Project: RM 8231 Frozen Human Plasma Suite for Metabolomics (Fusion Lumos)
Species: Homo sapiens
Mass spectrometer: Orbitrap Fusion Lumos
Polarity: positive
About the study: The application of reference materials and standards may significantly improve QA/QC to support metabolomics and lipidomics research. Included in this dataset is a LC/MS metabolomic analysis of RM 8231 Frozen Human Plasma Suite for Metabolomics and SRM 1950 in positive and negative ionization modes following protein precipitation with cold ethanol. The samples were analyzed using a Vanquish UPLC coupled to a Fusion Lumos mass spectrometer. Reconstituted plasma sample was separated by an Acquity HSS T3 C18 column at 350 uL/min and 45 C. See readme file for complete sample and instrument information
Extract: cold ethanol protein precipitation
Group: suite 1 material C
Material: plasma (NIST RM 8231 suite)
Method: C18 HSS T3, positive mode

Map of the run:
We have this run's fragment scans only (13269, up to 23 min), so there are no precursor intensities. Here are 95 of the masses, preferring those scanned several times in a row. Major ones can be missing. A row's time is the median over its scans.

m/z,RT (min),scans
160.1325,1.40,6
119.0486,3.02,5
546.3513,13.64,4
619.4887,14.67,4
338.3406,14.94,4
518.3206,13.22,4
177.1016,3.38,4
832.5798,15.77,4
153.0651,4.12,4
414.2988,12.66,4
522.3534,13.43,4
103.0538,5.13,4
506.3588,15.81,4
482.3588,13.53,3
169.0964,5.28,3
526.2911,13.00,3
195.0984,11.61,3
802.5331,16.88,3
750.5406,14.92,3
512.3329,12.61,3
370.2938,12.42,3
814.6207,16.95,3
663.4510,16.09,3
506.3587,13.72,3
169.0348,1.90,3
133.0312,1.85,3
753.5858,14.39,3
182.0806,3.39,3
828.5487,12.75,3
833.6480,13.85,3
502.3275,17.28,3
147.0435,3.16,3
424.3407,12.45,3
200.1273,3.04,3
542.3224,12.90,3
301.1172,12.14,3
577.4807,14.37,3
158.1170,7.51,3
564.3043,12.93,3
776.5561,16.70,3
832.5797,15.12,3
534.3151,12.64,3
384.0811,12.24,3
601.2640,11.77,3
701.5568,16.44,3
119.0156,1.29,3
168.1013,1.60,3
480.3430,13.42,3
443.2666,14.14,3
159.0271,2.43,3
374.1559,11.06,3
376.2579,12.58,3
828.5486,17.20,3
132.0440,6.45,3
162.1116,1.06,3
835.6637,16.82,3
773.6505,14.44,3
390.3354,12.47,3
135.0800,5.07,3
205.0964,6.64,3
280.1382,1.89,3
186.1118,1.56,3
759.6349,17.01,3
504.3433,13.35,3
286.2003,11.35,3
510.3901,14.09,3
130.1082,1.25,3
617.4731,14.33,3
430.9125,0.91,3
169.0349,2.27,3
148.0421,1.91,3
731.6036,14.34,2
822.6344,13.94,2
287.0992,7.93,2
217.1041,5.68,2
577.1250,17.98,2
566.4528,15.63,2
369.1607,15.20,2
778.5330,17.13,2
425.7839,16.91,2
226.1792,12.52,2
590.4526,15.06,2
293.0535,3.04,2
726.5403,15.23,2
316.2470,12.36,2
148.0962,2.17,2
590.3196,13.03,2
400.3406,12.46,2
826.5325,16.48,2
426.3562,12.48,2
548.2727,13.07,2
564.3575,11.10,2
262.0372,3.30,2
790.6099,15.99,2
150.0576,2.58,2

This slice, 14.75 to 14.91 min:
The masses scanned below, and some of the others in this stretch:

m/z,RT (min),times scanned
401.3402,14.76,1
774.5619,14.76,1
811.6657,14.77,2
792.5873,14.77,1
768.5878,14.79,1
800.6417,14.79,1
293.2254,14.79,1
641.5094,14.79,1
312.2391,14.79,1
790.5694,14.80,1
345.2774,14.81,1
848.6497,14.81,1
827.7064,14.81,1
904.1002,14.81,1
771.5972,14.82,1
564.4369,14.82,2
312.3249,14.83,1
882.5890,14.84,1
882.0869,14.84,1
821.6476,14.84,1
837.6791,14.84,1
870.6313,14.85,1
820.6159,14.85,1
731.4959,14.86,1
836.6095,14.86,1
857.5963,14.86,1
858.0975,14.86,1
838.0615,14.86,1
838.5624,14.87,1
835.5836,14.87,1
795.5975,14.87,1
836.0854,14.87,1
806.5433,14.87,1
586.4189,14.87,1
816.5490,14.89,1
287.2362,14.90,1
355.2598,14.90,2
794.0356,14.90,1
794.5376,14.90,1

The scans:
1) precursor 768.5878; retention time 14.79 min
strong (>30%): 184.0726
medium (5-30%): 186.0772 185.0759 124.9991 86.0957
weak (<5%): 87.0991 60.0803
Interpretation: [M+H]+ of PC O-36:4, C44H82NO7P (rule-based lipid annotation).
Peak assignments:
- 86.0957 C5H12N+
- 124.9991 C2H6O4P+
- 184.0726 C5H15NO4P+

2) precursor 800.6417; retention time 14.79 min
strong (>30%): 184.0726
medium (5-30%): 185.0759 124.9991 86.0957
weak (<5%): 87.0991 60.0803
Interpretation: Tentatively the lipid PC O-38:3 (C46H88NO7P, [M+H]+). What was isolated is the M+2 isotope of that ion.

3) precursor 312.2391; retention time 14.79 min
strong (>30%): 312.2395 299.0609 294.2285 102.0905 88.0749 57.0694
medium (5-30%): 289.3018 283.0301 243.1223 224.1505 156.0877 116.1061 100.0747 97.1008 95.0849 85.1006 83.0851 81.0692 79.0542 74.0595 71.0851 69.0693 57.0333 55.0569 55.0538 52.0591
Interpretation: Ion formula probably C22H31O+. What was isolated is the M+1 isotope of that ion.

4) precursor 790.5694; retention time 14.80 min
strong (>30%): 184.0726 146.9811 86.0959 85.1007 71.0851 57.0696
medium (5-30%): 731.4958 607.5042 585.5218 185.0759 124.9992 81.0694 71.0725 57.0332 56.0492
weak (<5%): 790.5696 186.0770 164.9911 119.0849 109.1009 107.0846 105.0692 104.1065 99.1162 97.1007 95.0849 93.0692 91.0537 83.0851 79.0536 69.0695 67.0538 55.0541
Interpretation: Comes out with scan 1, and together they fit one molecule, C44H82NO7P, as [M+H]+ there and [M+Na]+ here. Tentatively the lipid PC O-36:4 (C44H82NO7P, [M+Na]+).
Peak assignments:
- 56.0492 C3H6N+
- 57.0332 C3H5O+
- 57.0696 C4H9+
- 67.0538 C5H7+
- 69.0695 C5H9+
- 71.0851 C5H11+
- 79.0536 C6H7+
- 81.0694 C6H9+
- 85.1007 C6H13+
- 86.0959 C5H12N+
- 93.0692 C7H9+
- 95.0849 C7H11+
- 146.9811 C2H5NaO4P+
- 607.5042 C41H67O3+
- 790.5696 precursor

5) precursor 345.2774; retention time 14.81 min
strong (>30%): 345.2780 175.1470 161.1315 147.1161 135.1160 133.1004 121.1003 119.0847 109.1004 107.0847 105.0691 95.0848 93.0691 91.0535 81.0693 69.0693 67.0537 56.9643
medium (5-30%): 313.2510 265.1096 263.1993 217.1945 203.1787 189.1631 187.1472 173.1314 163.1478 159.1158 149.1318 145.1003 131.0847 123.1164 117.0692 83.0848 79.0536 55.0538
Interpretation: Tentatively the lipid FA 22:4;O methyl ester (C23H38O3, [M+H-H2O]+).
Peak assignments:
- 55.0538 C4H7+
- 67.0537 C5H7+
- 69.0693 C5H9+
- 79.0536 C6H7+
- 81.0693 C6H9+
- 83.0848 C6H11+
- 91.0535 C7H7+
- 93.0691 C7H9+
- 95.0848 C7H11+
- 105.0691 C8H9+
- 107.0847 C8H11+
- 109.1004 C8H13+
- 117.0692 C9H9+
- 119.0847 C9H11+
- 121.1003 C9H13+
- 123.1164 C9H15+
- 131.0847 C10H11+
- 133.1004 C10H13+
- 135.1160 C10H15+
- 145.1003 C11H13+
- 147.1161 C11H15+ loss of C12H22O2
- 149.1318 C11H17+ loss of C12H20O2
- 159.1158 C12H15+ loss of C11H22O2
- 161.1315 C12H17+ loss of C11H20O2
- 163.1478 C12H19+ loss of C11H18O2
- 173.1314 C13H17+ loss of C10H20O2
- 175.1470 C13H19+ loss of C10H18O2
- 187.1472 C14H19+ loss of C9H18O2
- 189.1631 C14H21+ loss of C9H16O2
- 203.1787 C15H23+ loss of C8H14O2
- 263.1993 C17H27O2+ loss of C6H10
- 313.2510 C22H33O+ loss of CH4O
- 345.2780 precursor

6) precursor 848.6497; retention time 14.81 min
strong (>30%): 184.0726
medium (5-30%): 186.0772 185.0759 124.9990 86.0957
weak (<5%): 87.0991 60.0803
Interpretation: ether phosphatidylcholine; PC O-42:6; C50H90NO7P; [M+H]+.
Peak assignments:
- 86.0957 C5H12N+
- 124.9990 C2H6O4P+
- 184.0726 C5H15NO4P+

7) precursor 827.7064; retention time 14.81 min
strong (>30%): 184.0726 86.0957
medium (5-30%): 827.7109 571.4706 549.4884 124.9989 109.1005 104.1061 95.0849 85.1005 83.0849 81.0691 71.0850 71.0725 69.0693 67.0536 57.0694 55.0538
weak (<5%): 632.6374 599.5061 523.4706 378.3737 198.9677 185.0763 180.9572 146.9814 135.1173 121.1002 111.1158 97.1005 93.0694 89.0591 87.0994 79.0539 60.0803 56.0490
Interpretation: Small ions: 109.1005 C8H13+, 104.1061 C5H14NO+, 95.0849 C7H11+, 86.0957 C5H12N+, 85.1005 C6H13+, 83.0849 C6H11+, 81.0691 C6H9+, 71.0850 C5H11+, 69.0693 C5H9+, 67.0536 C5H7+, 57.0694 C4H9+, 55.0538 C4H7+.

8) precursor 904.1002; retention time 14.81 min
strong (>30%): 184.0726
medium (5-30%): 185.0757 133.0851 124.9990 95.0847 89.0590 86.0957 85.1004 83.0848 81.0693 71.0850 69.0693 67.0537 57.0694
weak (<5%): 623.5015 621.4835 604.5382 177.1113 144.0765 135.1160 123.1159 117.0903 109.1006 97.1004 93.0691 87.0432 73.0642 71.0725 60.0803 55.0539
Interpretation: Small ions: 133.0851 C6H13O3+, 95.0847 C7H11+, 89.0590 C4H9O2+, 86.0957 C5H12N+, 85.1004 C6H13+, 83.0848 C6H11+, 81.0693 C6H9+, 71.0850 C5H11+, 69.0693 C5H9+, 67.0537 C5H7+, 57.0694 C4H9+. Commonly read as 89.0590 (polyethylene glycol unit), though other structures fit.

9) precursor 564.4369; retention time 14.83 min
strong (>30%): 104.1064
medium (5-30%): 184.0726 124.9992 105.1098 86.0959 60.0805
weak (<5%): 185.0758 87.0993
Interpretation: Likely formula C30H62NO6P ([M+H]+, ion C30H63NO6P+). Likely class: Glycerophospholipids.
Peak assignments:
- 60.0805 C3H10N+
- 86.0959 C5H12N+
- 104.1064 C5H14NO+
- 124.9992 C2H6O4P+
- 184.0726 C5H15NO4P+

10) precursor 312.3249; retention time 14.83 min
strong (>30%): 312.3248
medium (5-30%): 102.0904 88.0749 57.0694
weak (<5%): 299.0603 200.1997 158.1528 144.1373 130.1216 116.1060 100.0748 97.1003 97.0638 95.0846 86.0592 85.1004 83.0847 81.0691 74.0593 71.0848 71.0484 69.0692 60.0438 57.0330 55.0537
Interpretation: [M+H]+ of C20H41NO; a weak lead is Icosanamide, CCCCCCCCCCCCCCCCCCCC(N)=O or something close to it. Likely class: Fatty Acyls.
Chance of each structure for C20H41NO [M+H]+:
- Icosanamide, CCCCCCCCCCCCCCCCCCCC(N)=O: 0.35
- none of these: 0.65
Peak assignments:
- 55.0537 C4H7+
- 57.0694 C4H9+
- 60.0438 C2H6NO+
- 69.0692 C5H9+
- 71.0484 C4H7O+
- 71.0848 C5H11+
- 74.0593 C3H8NO+
- 81.0691 C6H9+
- 83.0847 C6H11+
- 85.1004 C6H13+
- 88.0749 C4H10NO+
- 95.0846 C7H11+
- 97.1003 C7H13+
- 100.0748 C5H10NO+
- 102.0904 C5H12NO+
- 116.1060 C6H14NO+ loss of C14H28
- 130.1216 C7H16NO+ loss of C13H26
- 144.1373 C8H18NO+ loss of C12H24
- 158.1528 C9H20NO+ loss of C11H22
- 312.3248 precursor

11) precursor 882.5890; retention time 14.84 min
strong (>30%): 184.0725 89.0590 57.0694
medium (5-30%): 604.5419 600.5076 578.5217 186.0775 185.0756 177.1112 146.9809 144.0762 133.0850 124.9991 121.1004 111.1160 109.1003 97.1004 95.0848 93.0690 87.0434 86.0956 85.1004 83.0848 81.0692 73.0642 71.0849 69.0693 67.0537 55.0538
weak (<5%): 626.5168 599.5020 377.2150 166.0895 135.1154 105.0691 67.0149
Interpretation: Small ions: 144.0762 C5H10N3O2+, 133.0850 C6H13O3+, 121.1004 C9H13+, 111.1160 C8H15+, 109.1003 C8H13+, 97.1004 C7H13+, 95.0848 C7H11+, 93.0690 C7H9+, 89.0590 C4H9O2+, 87.0434 C4H7O2+, 86.0956 C5H12N+, 85.1004 C6H13+, 83.0848 C6H11+, 81.0692 C6H9+, 73.0642 C4H9O+, 71.0849 C5H11+, 69.0693 C5H9+, 67.0537 C5H7+, 57.0694 C4H9+, 55.0538 C4H7+. Commonly read as 133.0850 (polyethylene glycol unit), 89.0590 (polyethylene glycol unit), though other structures fit.

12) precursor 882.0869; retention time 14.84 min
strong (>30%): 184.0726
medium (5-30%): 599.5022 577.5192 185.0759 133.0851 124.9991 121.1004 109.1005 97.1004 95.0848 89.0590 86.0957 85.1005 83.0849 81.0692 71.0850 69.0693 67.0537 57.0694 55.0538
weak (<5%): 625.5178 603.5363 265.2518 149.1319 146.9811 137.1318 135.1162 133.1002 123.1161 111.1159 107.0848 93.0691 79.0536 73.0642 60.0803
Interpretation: Small ions: 133.0851 C6H13O3+, 121.1004 C9H13+, 109.1005 C8H13+, 97.1004 C7H13+, 95.0848 C7H11+, 89.0590 C4H9O2+, 86.0957 C5H12N+, 85.1005 C6H13+, 83.0849 C6H11+, 81.0692 C6H9+, 71.0850 C5H11+, 69.0693 C5H9+, 67.0537 C5H7+, 57.0694 C4H9+, 55.0538 C4H7+.

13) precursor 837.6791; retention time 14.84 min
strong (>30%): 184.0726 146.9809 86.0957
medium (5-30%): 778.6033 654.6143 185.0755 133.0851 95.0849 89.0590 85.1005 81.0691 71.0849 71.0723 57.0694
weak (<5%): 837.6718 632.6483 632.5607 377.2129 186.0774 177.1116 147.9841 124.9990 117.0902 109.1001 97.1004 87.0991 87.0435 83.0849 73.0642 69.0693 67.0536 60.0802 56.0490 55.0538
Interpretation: Tentatively the lipid SM 42:1;O2 (C47H95N2O6P, [M+Na]+). This ion alone may not settle the call.
Peak assignments:
- 55.0538 C4H7+
- 57.0694 C4H9+
- 67.0536 C5H7+
- 71.0849 C5H11+
- 73.0642 C4H9O+
- 81.0691 C6H9+
- 85.1005 C6H13+
- 86.0957 C5H12N+
- 95.0849 C7H11+
- 146.9809 C2H5NaO4P+
- 654.6143 C44H80NO2+
- 778.6033 C44H86NNaO6P+ loss of C3H9N
- 837.6718 precursor

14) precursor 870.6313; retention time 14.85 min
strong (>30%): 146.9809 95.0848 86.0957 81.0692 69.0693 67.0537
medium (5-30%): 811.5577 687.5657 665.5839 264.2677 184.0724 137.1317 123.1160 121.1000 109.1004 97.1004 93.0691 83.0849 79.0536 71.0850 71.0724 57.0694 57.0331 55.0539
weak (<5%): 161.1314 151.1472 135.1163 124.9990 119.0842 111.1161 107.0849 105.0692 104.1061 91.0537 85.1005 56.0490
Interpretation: Appears at about the same time as scan 6, and together they fit one molecule, C50H90NO7P, as [M+H]+ there and [M+Na]+ here. Probably PC O-42:6, C50H90NO7P, as [M+Na]+. This ion alone may not settle the call.
Peak assignments:
- 55.0539 C4H7+
- 56.0490 C3H6N+
- 57.0331 C3H5O+
- 57.0694 C4H9+
- 67.0537 C5H7+
- 69.0693 C5H9+
- 71.0850 C5H11+
- 79.0536 C6H7+
- 81.0692 C6H9+
- 83.0849 C6H11+
- 86.0957 C5H12N+
- 91.0537 C7H7+
- 93.0691 C7H9+
- 95.0848 C7H11+
- 97.1004 C7H13+
- 109.1004 C8H13+
- 111.1161 C8H15+
- 121.1000 C9H13+
- 123.1160 C9H15+
- 137.1317 C10H17+
- 146.9809 C2H5NaO4P+
- 264.2677 C18H34N+
- 811.5577 C47H81NaO7P+ loss of C3H9N

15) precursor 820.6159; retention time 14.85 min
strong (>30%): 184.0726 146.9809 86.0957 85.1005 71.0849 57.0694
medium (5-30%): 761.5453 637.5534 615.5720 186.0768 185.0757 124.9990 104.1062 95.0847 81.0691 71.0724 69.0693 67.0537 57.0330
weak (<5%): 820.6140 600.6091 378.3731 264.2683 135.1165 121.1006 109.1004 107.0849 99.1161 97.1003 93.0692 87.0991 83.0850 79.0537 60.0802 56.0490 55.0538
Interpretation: Probably PC O-40:6, C48H86NO7P, as [M+H]+.
Peak assignments:
- 55.0538 C4H7+
- 56.0490 C3H6N+
- 57.0330 C3H5O+
- 57.0694 C4H9+
- 60.0802 C3H10N+
- 67.0537 C5H7+
- 69.0693 C5H9+
- 71.0849 C5H11+
- 79.0537 C6H7+
- 81.0691 C6H9+
- 83.0850 C6H11+
- 85.1005 C6H13+
- 86.0957 C5H12N+
- 95.0847 C7H11+
- 104.1062 C5H14NO+
- 124.9990 C2H6O4P+
- 184.0726 C5H15NO4P+
- 637.5534 C46H71N+•
- 820.6140 precursor

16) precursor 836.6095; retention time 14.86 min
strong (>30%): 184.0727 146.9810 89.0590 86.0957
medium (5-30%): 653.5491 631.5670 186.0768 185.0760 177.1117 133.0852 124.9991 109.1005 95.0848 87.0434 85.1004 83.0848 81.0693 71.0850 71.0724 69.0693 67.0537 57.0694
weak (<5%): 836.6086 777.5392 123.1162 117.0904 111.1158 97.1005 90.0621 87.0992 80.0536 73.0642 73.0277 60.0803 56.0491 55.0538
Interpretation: Ion formula probably C46H88NNaO8P+. Likely class: Glycerophospholipids. This ion alone may not settle the call.
Peak assignments:
- 57.0694 C4H9+
- 67.0537 C5H7+
- 69.0693 C5H9+
- 71.0850 C5H11+
- 73.0277 C3H5O2+
- 81.0693 C6H9+
- 83.0848 C6H11+
- 85.1004 C6H13+
- 86.0957 C5H12N+
- 87.0434 C4H7O2+
- 95.0848 C7H11+
- 97.1005 C7H13+
- 109.1005 C8H13+
- 146.9810 C2H5NaO4P+
- 836.6086 precursor

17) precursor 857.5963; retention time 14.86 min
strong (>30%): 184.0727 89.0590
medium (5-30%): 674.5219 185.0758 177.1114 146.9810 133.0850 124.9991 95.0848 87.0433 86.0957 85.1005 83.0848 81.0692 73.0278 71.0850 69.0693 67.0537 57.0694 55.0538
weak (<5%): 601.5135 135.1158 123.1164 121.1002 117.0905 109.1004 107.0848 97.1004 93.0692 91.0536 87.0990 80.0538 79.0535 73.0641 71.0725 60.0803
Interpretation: Small ions: 133.0850 C6H13O3+, 95.0848 C7H11+, 89.0590 C4H9O2+, 87.0433 C4H7O2+, 86.0957 C5H12N+, 85.1005 C6H13+, 83.0848 C6H11+, 81.0692 C6H9+, 73.0278 C3H5O2+, 71.0850 C5H11+, 69.0693 C5H9+, 67.0537 C5H7+, 57.0694 C4H9+, 55.0538 C4H7+. Commonly read as 89.0590 (polyethylene glycol unit), though other structures fit.

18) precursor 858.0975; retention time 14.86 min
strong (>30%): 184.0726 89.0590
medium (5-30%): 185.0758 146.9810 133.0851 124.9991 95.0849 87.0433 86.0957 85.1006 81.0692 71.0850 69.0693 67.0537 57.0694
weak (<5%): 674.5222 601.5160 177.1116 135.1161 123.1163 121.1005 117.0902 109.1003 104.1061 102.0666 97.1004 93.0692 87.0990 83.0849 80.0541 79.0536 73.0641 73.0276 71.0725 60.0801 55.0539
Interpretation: Small ions: 133.0851 C6H13O3+, 95.0849 C7H11+, 89.0590 C4H9O2+, 87.0433 C4H7O2+, 86.0957 C5H12N+, 85.1006 C6H13+, 81.0692 C6H9+, 71.0850 C5H11+, 69.0693 C5H9+, 67.0537 C5H7+, 57.0694 C4H9+. Commonly read as 89.0590 (polyethylene glycol unit), though other structures fit.

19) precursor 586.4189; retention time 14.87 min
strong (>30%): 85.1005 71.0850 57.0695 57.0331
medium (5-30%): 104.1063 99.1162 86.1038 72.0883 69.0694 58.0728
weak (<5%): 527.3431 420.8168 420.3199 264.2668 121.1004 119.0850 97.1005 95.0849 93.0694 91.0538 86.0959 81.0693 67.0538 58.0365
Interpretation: Elutes with scan 9, and the two masses fit one molecule, C30H62NO6P, as [M+H]+ there and [M+Na]+ here. Tentatively the lipid LPC O-22:1 (C30H62NO6P, [M+Na]+). This scan alone may not settle the call.
Peak assignments:
- 57.0331 C3H5O+
- 57.0695 C4H9+
- 69.0694 C5H9+
- 71.0850 C5H11+
- 85.1005 C6H13+
- 93.0694 C7H9+
- 99.1162 C7H15+
- 104.1063 C5H14NO+
- 264.2668 C18H34N+
- 527.3431 C27H53NaO6P+ loss of C3H9N

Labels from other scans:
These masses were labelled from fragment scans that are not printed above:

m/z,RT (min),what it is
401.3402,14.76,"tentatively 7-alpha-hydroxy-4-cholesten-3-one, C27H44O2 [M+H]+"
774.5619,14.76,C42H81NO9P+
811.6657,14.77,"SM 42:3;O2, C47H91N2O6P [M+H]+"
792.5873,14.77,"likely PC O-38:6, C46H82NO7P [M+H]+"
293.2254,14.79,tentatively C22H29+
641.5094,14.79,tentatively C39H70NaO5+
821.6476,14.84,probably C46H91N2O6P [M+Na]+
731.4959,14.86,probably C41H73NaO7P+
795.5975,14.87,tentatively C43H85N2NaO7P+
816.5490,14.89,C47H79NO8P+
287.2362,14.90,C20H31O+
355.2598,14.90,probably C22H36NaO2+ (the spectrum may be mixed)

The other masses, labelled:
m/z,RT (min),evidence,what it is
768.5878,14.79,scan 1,"PC O-36:4, C44H82NO7P [M+H]+"
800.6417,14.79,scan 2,perhaps an isotope peak of C46H89NO7P+
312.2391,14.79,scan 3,perhaps an isotope peak of C22H31O+
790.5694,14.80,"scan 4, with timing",probably [M+Na]+ of the molecule that gives 768.5878 (PC O-36:4)
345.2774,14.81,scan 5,"tentatively FA 22:4;O methyl ester, C23H38O3 [M+H-H2O]+"
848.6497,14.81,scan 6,"PC O-42:6, C50H90NO7P [M+H]+"
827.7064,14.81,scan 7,unknown
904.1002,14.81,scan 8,unknown
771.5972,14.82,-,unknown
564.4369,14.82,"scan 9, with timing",probably [M+H]+ of the molecule that gives 586.4189 (tentatively LPC O-22:1)
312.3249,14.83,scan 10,"tentatively Icosanamide or an isomer, C20H41NO [M+H]+"
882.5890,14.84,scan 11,unknown
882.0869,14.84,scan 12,unknown
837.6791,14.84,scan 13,"tentatively SM 42:1;O2, C47H95N2O6P [M+Na]+"
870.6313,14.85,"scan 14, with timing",probably [M+Na]+ of the molecule that gives 848.6497 (PC O-42:6)
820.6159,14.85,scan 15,"likely PC O-40:6, C48H86NO7P [M+H]+"
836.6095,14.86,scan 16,tentatively C46H88NNaO8P+
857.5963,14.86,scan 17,unknown
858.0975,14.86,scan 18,unknown
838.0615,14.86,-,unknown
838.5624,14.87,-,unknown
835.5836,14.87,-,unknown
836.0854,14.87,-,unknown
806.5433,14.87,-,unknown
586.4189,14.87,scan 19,"tentatively LPC O-22:1, C30H62NO6P [M+Na]+"
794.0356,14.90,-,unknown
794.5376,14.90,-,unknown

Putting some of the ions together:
- At 14.79 min, 2 masses probably come from one molecule, PC O-36:4 (C44H82NO7P): 768.5878 [M+H]+ and 790.5694 [M+Na]+.
- At 14.81 min, 2 masses probably come from one molecule, PC O-42:6 (C50H90NO7P): 848.6497 [M+H]+ and 870.6313 [M+Na]+.
- At 14.87 min, 2 masses probably come from one molecule, tentatively LPC O-22:1 (C30H62NO6P): 586.4189 [M+Na]+ and 564.4369 [M+H]+.